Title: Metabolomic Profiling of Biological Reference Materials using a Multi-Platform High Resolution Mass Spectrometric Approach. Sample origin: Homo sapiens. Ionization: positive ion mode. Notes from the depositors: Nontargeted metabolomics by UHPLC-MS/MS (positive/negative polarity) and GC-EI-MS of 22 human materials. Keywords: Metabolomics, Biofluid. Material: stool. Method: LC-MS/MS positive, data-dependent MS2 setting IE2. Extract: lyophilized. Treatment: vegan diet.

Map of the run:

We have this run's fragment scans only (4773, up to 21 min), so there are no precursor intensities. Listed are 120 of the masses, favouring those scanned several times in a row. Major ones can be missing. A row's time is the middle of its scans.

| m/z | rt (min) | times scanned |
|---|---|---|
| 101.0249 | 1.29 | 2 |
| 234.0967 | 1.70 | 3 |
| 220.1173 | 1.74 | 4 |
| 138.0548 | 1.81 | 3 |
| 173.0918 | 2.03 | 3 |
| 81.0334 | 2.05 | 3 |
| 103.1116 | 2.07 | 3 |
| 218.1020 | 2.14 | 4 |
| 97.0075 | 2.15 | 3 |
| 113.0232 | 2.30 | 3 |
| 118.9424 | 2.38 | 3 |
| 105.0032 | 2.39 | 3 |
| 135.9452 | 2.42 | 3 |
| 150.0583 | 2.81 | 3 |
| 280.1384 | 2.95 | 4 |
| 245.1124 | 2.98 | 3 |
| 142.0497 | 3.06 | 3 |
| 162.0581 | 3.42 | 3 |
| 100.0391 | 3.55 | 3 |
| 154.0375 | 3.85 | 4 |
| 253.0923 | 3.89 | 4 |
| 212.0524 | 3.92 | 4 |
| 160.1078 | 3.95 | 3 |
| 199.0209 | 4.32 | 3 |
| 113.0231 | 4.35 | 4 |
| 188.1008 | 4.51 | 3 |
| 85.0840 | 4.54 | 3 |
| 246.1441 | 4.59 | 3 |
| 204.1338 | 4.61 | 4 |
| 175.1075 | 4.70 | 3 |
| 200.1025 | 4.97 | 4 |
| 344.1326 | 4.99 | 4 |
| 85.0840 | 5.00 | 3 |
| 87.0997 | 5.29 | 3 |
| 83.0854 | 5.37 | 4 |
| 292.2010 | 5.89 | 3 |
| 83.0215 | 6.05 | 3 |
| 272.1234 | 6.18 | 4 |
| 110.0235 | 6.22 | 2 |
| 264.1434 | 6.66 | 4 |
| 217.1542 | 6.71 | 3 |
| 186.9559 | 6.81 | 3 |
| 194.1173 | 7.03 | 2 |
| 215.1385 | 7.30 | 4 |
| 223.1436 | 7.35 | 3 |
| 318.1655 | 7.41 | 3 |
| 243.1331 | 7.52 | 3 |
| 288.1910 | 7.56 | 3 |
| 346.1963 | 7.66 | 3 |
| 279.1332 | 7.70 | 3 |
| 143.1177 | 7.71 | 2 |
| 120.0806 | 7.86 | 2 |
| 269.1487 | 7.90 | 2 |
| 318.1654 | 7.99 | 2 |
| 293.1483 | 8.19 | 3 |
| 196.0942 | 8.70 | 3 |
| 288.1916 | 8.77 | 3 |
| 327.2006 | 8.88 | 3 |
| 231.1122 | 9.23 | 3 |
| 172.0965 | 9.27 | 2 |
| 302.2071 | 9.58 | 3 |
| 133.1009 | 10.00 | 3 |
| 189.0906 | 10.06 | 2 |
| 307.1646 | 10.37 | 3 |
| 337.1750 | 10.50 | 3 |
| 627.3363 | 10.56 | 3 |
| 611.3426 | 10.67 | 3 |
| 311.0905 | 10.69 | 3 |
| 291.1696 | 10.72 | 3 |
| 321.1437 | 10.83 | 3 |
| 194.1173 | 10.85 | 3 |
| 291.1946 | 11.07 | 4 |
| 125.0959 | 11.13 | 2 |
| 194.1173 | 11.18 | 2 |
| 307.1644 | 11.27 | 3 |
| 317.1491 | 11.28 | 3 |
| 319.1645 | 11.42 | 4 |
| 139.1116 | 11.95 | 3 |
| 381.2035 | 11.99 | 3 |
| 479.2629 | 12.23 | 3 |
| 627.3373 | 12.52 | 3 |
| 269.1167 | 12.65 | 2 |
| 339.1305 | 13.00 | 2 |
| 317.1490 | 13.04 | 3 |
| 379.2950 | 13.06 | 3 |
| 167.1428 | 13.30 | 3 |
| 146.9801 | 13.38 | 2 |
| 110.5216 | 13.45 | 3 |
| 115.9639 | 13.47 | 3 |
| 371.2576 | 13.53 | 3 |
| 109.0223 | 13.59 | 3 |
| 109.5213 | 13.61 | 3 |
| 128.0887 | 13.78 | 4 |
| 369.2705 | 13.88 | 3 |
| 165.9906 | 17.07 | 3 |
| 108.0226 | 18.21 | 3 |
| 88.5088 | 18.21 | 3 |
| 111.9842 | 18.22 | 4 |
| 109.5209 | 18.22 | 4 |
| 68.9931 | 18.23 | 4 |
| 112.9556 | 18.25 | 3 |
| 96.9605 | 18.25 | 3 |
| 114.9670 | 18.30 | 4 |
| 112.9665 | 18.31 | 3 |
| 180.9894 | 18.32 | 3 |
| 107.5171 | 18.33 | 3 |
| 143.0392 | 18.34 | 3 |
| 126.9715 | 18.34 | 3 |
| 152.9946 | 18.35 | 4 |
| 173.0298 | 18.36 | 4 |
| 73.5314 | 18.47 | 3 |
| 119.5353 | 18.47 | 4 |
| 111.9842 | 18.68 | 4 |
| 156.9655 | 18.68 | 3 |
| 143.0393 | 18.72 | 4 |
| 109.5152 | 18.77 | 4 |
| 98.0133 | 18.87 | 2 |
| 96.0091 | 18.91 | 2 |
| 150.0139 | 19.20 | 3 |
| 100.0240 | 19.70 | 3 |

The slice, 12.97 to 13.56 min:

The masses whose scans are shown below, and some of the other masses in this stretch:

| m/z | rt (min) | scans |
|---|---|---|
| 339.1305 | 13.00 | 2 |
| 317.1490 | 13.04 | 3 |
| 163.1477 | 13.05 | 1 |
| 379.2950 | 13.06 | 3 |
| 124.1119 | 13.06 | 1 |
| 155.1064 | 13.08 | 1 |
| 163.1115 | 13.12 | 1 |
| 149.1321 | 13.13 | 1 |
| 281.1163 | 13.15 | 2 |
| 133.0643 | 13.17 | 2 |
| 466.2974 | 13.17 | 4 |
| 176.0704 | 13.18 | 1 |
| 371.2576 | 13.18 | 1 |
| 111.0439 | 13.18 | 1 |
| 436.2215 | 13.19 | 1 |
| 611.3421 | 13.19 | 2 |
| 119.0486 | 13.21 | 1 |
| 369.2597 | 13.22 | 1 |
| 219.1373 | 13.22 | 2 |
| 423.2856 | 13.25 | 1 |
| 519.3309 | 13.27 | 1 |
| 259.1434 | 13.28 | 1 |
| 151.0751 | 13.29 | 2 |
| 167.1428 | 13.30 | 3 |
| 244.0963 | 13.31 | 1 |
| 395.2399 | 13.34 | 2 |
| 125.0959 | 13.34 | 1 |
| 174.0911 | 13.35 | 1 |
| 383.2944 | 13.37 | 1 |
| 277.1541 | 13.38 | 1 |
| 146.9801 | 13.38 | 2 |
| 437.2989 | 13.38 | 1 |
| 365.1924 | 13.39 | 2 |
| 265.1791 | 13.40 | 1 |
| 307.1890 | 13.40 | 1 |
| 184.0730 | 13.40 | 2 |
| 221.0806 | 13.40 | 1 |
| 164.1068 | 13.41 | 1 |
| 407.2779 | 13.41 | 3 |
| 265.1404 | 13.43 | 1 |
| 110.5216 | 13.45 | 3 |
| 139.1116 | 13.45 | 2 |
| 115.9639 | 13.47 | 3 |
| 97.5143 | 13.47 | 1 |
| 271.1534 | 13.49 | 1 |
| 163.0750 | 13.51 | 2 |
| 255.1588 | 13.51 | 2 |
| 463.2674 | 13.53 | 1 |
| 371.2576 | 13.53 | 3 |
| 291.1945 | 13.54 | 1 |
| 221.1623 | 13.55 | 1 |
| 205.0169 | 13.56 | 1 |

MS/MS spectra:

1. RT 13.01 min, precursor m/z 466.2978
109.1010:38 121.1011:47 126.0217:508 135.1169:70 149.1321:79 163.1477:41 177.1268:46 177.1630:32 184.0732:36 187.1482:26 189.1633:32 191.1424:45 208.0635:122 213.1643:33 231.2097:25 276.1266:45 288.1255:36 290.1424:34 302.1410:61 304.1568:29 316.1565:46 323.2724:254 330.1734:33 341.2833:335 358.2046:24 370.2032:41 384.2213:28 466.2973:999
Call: C26H45NO5S, seen as [M+H-H2O]+. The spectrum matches Taurolithocholic acid, CC(CCC(=O)NCCS(=O)(=O)O)C1CCC2C3CCC4CC(O)CCC4(C)C3CCC12C (MSI level 2). Compound class: Lipids and lipid-like molecules / Steroids and steroid derivatives.
Peak formulas, by exact mass: 466.2973 precursor; 370.2032 C19H32NO4S+; 341.2833 C24H37O+; 323.2724 C24H35+; 316.1565 C15H26NO4S+; 302.1410 C14H24NO4S+; 290.1424 C13H24NO4S+; 276.1266 C12H22NO4S+; 213.1643 C16H21+; 208.0635 C7H14NO4S+ (piece *C(C)CCC(=O)NCCS(=O)(=O)O); 191.1424 C13H19O+; 189.1633 C14H21+; 177.1268 C12H17O+; 163.1477 C12H19+; 149.1321 C11H17+; 135.1169 C10H15+; 126.0217 C2H8NO3S+; 121.1011 C9H13+; 109.1010 C8H13+

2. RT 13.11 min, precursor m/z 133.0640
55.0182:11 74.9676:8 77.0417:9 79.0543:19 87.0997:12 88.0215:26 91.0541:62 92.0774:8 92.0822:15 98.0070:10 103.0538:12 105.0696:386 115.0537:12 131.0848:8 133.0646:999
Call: Ion formula C9H9O+; adduct and structure open.
Peak formulas, by exact mass: 133.0646 precursor; 105.0696 C8H9+; 91.0541 C7H7+; 79.0543 C6H7+

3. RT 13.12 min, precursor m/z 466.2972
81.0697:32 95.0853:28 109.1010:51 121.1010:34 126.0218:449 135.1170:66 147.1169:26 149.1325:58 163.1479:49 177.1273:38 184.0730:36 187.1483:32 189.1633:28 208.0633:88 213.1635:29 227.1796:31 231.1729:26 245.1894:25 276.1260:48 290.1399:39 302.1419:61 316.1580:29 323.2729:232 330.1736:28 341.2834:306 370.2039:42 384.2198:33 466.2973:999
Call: Level 2: Taurolithocholic acid | C26H45NO5S | [M+H-H2O]+ | S(=O)(=O)(O)CCNC(=O)CCC(C)C1CCC2C3CCC4CC(O)CCC4(C)C3CCC12C Isomers are not excluded. Compound class: Lipids and lipid-like molecules > Steroids and steroid derivatives.
Peak formulas, by exact mass: 466.2973 precursor; 384.2198 C20H34NO4S+; 370.2039 C19H32NO4S+; 341.2834 C24H37O+; 330.1736 C16H28NO4S+; 323.2729 C24H35+; 316.1580 C15H26NO4S+; 302.1419 C14H24NO4S+; 276.1260 C12H22NO4S+; 227.1796 C17H23+; 213.1635 C16H21+; 208.0633 C7H14NO4S+ (piece *C(C)CCC(=O)NCCS(=O)(=O)O); 189.1633 C14H21+; 187.1483 C14H19+; 177.1273 C12H17O+; 163.1479 C12H19+; 149.1325 C11H17+; 147.1169 C11H15+; 135.1170 C10H15+; 126.0218 C2H8NO3S+; 121.1010 C9H13+; 109.1010 C8H13+; 95.0853 C7H11+; 81.0697 C6H9+

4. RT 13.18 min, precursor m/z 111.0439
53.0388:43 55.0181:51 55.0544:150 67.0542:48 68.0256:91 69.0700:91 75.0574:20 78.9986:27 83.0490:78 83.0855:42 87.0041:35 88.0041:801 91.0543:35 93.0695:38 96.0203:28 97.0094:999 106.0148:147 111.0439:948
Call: Ion formula C6H7O2+; adduct and structure open. Much of the strong signal is not assigned to this ion.

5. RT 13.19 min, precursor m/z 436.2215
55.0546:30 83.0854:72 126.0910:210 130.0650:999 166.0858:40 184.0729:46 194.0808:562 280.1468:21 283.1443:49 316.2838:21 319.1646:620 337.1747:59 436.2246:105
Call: By mass alone: 130.0650 C9H8N+, 126.0910 C7H12NO+, 83.0854 C6H11+. Commonly read as 130.0650 (indole methylene), though other structures fit. Candidate ion formulas, none certain: C25H30N3O4+, score 0.23.

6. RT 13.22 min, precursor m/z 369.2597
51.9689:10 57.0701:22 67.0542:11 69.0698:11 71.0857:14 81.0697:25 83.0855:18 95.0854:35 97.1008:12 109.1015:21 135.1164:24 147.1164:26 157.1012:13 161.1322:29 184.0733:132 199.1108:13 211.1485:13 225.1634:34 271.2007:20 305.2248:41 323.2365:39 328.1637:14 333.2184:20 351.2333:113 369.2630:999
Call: By mass alone: 161.1322 C12H17+, 157.1012 C12H13+, 147.1164 C11H15+, 135.1164 C10H15+, 109.1015 C8H13+, 97.1008 C7H13+, 95.0854 C7H11+, 83.0855 C6H11+, 81.0697 C6H9+, 71.0857 C5H11+, 69.0698 C5H9+, 67.0542 C5H7+, 57.0701 C4H9+.

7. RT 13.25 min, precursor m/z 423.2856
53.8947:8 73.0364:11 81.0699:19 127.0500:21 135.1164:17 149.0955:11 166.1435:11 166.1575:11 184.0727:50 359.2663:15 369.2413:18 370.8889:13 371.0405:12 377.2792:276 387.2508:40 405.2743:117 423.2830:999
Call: Losses from the precursor: H2O to 405.2743. Candidate ion formulas, none certain: C23H39N2O5+, score 0.68. The first would be C23H38N2O5 as [M+H]+. Under C23H39N2O5+: fragment formulas: 405.2743 C23H37N2O4+, 377.2792 C22H37N2O3+, 149.0955 C10H13O+, 135.1164 C10H15+, 127.0500 C5H7N2O2+, 81.0699 C6H9+.

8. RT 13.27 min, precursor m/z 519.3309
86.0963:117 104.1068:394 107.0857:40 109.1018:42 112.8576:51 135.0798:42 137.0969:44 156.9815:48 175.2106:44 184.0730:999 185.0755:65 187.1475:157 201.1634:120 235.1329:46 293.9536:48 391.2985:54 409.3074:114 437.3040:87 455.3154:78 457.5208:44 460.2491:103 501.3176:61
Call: By mass alone: 104.1068 C5H14NO+, 86.0963 C5H12N+. Commonly read as 104.1068 (choline), though other structures fit.

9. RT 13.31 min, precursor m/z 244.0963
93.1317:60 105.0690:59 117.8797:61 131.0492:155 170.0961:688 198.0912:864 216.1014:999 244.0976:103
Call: [M+H]+ of C14H13NO3; best candidate, uncertain: 2-(2-formylpyrrol-1-yl)-3-phenylpropanoic acid, O=Cc1cccn1C(Cc1ccccc1)C(=O)O.
Structure candidates for C14H13NO3 [M+H]+, most likely first: 2-(2-formylpyrrol-1-yl)-3-phenylpropanoic acid, O=Cc1cccn1C(Cc1ccccc1)C(=O)O 68%; O=C(O)C1=CCC2C(Cc3ccccc3)C(=O)N12 4%; something else 28%
Peak formulas, by exact mass: 244.0976 precursor; 216.1014 C13H14NO2+; 198.0912 C13H12NO+; 170.0961 C12H12N+; 131.0492 C9H7O+; 105.0690 C8H9+

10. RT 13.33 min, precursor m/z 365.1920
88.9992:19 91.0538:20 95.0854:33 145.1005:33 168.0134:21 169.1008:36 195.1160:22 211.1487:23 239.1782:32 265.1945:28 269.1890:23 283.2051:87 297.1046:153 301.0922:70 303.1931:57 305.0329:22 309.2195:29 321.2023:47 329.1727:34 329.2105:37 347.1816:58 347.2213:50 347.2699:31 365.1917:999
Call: Best ion formula, uncertain: C18H30NaO6+. This scan alone may not settle the call.

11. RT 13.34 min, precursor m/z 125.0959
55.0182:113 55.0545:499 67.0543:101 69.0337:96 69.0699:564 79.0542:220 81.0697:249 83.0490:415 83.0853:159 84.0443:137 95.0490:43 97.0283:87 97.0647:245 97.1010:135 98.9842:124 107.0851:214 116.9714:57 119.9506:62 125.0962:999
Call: Ion formula C8H13O+; adduct and structure open.
Peak formulas, by exact mass: 125.0962 precursor; 107.0851 C8H11+; 97.1010 C7H13+; 97.0647 C6H9O+; 95.0490 C6H7O+; 83.0853 C6H11+; 83.0490 C5H7O+; 81.0697 C6H9+; 79.0542 C6H7+; 69.0699 C5H9+; 69.0337 C4H5O+; 67.0543 C5H7+; 55.0545 C4H7+; 55.0182 C3H3O+

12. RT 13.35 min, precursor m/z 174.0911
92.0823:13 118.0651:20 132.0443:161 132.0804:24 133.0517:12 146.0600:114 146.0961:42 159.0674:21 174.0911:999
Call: Ion formula C11H12NO+; adduct and structure open.
Structure candidates for C11H13NO2 [M+H-H2O]+, most likely first: 3-hydroxy-3-propyl-1H-indol-2-one, CCCC1(O)C(=O)Nc2ccccc21 8%; 3-(2-hydroxypropyl)-1H-indol-5-ol, CC(O)Cc1c[nH]c2ccc(O)cc12 4%; something else 88%
Peak formulas, by exact mass: 174.0911 precursor; 159.0674 C10H9NO+•; 146.0961 C10H12N+; 146.0600 C9H8NO+; 132.0804 C9H10N+; 132.0443 C8H6NO+; 118.0651 C8H8N+

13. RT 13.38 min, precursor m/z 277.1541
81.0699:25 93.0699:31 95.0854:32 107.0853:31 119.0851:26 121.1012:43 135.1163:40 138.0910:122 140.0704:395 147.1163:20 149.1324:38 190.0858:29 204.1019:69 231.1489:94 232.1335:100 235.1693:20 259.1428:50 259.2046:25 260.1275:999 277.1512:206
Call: Ion formula C15H21N2O3+; adduct and structure open.
Peak formulas, by exact mass: 277.1512 precursor; 260.1275 C15H18NO3+; 259.1428 C15H19N2O2+; 232.1335 C14H18NO2+; 231.1489 C14H19N2O+; 204.1019 C12H14NO2+; 140.0704 C7H10NO2+; 138.0910 C8H12NO+; 121.1012 C9H13+

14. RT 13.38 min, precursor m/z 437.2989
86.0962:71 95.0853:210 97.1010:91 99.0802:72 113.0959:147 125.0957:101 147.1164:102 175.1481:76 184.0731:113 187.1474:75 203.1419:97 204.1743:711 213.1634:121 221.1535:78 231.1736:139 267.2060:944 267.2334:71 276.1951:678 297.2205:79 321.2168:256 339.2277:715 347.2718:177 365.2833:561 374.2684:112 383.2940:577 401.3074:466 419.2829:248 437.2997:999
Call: By mass alone: 147.1164 C11H15+, 125.0957 C8H13O+, 113.0959 C7H13O+, 99.0802 C6H11O+, 97.1010 C7H13+, 95.0853 C7H11+, 86.0962 C5H12N+.

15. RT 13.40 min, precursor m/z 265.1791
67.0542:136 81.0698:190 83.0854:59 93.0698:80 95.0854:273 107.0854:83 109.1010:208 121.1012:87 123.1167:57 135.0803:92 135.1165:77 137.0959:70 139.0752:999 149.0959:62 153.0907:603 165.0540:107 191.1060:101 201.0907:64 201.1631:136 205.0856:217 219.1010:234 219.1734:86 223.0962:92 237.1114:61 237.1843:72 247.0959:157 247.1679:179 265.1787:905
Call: Ion formula C16H25O3+; adduct and structure open.
Peak formulas, by exact mass: 265.1787 precursor; 237.1843 C15H25O2+; 219.1734 C15H23O+; 201.1631 C15H21+; 191.1060 C12H15O2+; 165.0540 C9H9O3+; 153.0907 C9H13O2+; 149.0959 C10H13O+; 139.0752 C8H11O2+; 137.0959 C9H13O+; 135.1165 C10H15+; 135.0803 C9H11O+; 123.1167 C9H15+; 121.1012 C9H13+; 109.1010 C8H13+; 107.0854 C8H11+; 95.0854 C7H11+; 93.0698 C7H9+; 83.0854 C6H11+; 81.0698 C6H9+; 67.0542 C5H7+

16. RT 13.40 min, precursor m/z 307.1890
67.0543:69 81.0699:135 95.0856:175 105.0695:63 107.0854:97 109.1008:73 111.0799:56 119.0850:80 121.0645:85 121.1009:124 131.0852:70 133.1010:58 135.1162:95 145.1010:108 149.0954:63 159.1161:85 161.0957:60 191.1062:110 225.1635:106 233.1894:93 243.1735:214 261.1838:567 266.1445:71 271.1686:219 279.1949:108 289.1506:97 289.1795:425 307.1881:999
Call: Ion formula C18H27O4+; adduct and structure open.
Peak formulas, by exact mass: 307.1881 precursor; 289.1795 C18H25O3+; 279.1949 C17H27O3+; 271.1686 C18H23O2+; 261.1838 C17H25O2+; 243.1735 C17H23O+; 233.1894 C16H25O+; 225.1635 C17H21+; 191.1062 C12H15O2+; 161.0957 C11H13O+; 159.1161 C12H15+; 149.0954 C10H13O+; 145.1010 C11H13+; 135.1162 C10H15+; 133.1010 C10H13+; 131.0852 C10H11+; 121.1009 C9H13+; 121.0645 C8H9O+; 119.0850 C9H11+; 111.0799 C7H11O+; 109.1008 C8H13+; 107.0854 C8H11+; 105.0695 C8H9+; 95.0856 C7H11+; 81.0699 C6H9+; 67.0543 C5H7+

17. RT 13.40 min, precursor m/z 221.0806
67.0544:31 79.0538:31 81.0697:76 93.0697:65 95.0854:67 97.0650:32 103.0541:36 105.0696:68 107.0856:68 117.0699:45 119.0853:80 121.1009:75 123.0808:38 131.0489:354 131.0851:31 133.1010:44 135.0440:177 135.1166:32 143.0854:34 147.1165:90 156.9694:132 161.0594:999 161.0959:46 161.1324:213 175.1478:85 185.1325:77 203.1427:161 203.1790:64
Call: Ion formula C12H13O4+; adduct and structure open.
Structure candidates for C12H12O4 [M+H]+, most likely first: 1-(1,3-benzodioxol-5-yl)prop-2-enyl acetate, C=CC(OC(C)=O)c1ccc2c(c1)OCO2 5%; [(E)-3-(1,3-benzodioxol-5-yl)prop-2-enyl] acetate, CC(=O)OCC=Cc1ccc2c(c1)OCO2 4%; [(E)-3-(1,3-benzodioxol-5-yl)prop-1-enyl] acetate, CC(=O)OC=CCc1ccc2c(c1)OCO2 3%; something else 88%
Peak formulas, by exact mass: 161.0594 C10H9O2+; 135.0440 C8H7O2+; 133.1010 C10H13+; 131.0489 C9H7O+; 121.1009 C9H13+; 119.0853 C9H11+; 117.0699 C9H9+; 107.0856 C8H11+; 105.0696 C8H9+; 93.0697 C7H9+; 81.0697 C6H9+

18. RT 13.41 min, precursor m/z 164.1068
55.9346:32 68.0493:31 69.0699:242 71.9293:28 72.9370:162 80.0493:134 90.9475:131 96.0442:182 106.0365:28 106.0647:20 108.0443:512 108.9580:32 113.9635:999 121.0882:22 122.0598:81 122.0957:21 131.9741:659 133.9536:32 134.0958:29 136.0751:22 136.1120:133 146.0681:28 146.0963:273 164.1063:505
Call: Ion formula C10H14NO+; adduct and structure open. Possibly formed in the source.

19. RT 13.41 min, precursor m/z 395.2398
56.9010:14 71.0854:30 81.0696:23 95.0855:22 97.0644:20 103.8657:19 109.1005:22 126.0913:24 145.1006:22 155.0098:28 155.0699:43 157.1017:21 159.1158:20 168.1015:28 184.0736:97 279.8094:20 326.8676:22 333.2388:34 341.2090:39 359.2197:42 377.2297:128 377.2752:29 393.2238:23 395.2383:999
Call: Losses from the precursor: H2O to 377.2297, 2 H2O to 359.2197, 3 H2O to 341.2090. By mass alone: 155.0699 C8H11O3+, 145.1006 C11H13+, 126.0913 C7H12NO+, 109.1005 C8H13+, 97.0644 C6H9O+, 95.0855 C7H11+, 81.0696 C6H9+, 71.0854 C5H11+.

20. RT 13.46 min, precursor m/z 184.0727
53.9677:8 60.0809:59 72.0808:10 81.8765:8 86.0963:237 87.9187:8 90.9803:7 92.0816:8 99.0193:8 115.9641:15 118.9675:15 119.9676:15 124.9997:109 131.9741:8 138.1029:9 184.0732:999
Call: C5H15NO4P, seen as [M]+; assigned to Phosphocholine, C[N+](C)(C)CCOP(=O)([O-])O.
Structure candidates for C5H14NO4P [M]+, most likely first: Phosphocholine, C[N+](C)(C)CCOP(=O)([O-])O 93%; something else 7%
Peak formulas, by exact mass: 184.0732 precursor; 124.9997 C2H6O4P+; 86.0963 C5H12N+; 72.0808 C4H10N+; 60.0809 C3H10N+ protonated trimethylamine

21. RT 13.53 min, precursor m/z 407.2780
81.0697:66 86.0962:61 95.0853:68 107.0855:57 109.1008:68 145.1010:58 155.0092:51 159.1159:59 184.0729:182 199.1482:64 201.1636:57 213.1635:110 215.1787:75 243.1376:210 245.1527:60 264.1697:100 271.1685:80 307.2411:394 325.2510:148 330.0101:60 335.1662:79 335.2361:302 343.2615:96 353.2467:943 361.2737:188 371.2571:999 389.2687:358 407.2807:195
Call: Tentative: 3-alpha-7-beta-12-keto (C24H38O5, [M+H]+), CC(CCC(=O)O)C1CCC2C3C(O)CC4CC(O)CCC4(C)C3CC(=O)C12C, or a close isomer. (Steroids and steroid derivatives).
Peak formulas, by exact mass: 407.2807 precursor; 389.2687 C24H37O4+; 371.2571 C24H35O3+; 353.2467 C24H33O2+; 343.2615 C23H35O2+; 335.2361 C24H31O+; 325.2510 C23H33O+; 307.2411 C23H31+; 245.1527 C16H21O2+; 213.1635 C16H21+; 201.1636 C15H21+; 199.1482 C15H19+; 159.1159 C12H15+; 145.1010 C11H13+; 109.1008 C8H13+; 107.0855 C8H11+; 95.0853 C7H11+

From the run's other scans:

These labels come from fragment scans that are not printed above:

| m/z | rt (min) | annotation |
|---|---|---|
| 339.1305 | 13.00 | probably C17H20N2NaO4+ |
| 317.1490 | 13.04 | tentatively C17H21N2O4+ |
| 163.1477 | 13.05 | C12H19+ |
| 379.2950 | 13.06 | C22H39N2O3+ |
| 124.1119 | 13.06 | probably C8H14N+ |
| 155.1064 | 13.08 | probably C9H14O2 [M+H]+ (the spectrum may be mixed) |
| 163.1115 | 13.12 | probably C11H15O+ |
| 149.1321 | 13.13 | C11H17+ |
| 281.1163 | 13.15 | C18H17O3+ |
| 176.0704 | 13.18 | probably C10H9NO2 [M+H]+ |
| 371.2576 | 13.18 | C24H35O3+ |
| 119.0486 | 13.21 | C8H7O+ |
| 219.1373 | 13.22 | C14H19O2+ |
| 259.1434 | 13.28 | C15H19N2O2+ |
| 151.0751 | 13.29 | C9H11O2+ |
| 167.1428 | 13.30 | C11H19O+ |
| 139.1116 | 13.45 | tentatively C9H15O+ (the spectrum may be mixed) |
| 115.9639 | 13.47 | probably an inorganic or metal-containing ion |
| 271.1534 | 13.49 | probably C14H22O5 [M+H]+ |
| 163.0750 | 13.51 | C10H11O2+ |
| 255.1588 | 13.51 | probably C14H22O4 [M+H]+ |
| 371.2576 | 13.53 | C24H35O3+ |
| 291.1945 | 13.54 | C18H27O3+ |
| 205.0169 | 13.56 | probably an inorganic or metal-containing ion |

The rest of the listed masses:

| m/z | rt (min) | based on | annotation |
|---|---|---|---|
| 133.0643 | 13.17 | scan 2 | C9H9O+ |
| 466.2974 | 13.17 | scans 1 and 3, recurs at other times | putatively Taurolithocholic acid, C26H45NO5S [M+H-H2O]+ (perhaps background, or a peak's tail) |
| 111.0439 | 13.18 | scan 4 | probably C6H7O2+ (the spectrum may be mixed) |
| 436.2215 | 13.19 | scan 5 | unlabelled |
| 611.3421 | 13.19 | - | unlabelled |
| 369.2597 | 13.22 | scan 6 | unlabelled |
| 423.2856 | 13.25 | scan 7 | unlabelled |
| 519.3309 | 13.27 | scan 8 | unlabelled |
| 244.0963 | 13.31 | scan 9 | tentatively 2-(2-formylpyrrol-1-yl)-3-phenylpropanoic acid, C14H13NO3 [M+H]+ |
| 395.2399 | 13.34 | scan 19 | unlabelled |
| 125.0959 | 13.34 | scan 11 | C8H13O+ |
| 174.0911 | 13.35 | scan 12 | C11H12NO+ |
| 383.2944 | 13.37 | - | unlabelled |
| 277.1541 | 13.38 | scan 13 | C15H21N2O3+ |
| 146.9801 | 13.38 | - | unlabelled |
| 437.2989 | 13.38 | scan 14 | unlabelled |
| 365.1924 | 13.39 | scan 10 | tentatively C18H30NaO6+ |
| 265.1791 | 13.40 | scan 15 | C16H25O3+ |
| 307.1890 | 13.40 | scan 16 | C18H27O4+ |
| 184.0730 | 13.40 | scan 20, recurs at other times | Phosphocholine, C5H15NO4P [M]+ (perhaps background, or a peak's tail) |
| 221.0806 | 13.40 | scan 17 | C12H13O4+ |
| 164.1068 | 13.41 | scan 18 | probably C10H14NO+ |
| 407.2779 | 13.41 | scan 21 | tentatively 3-alpha-7-beta-12-keto or an isomer, C24H38O5 [M+H]+ |
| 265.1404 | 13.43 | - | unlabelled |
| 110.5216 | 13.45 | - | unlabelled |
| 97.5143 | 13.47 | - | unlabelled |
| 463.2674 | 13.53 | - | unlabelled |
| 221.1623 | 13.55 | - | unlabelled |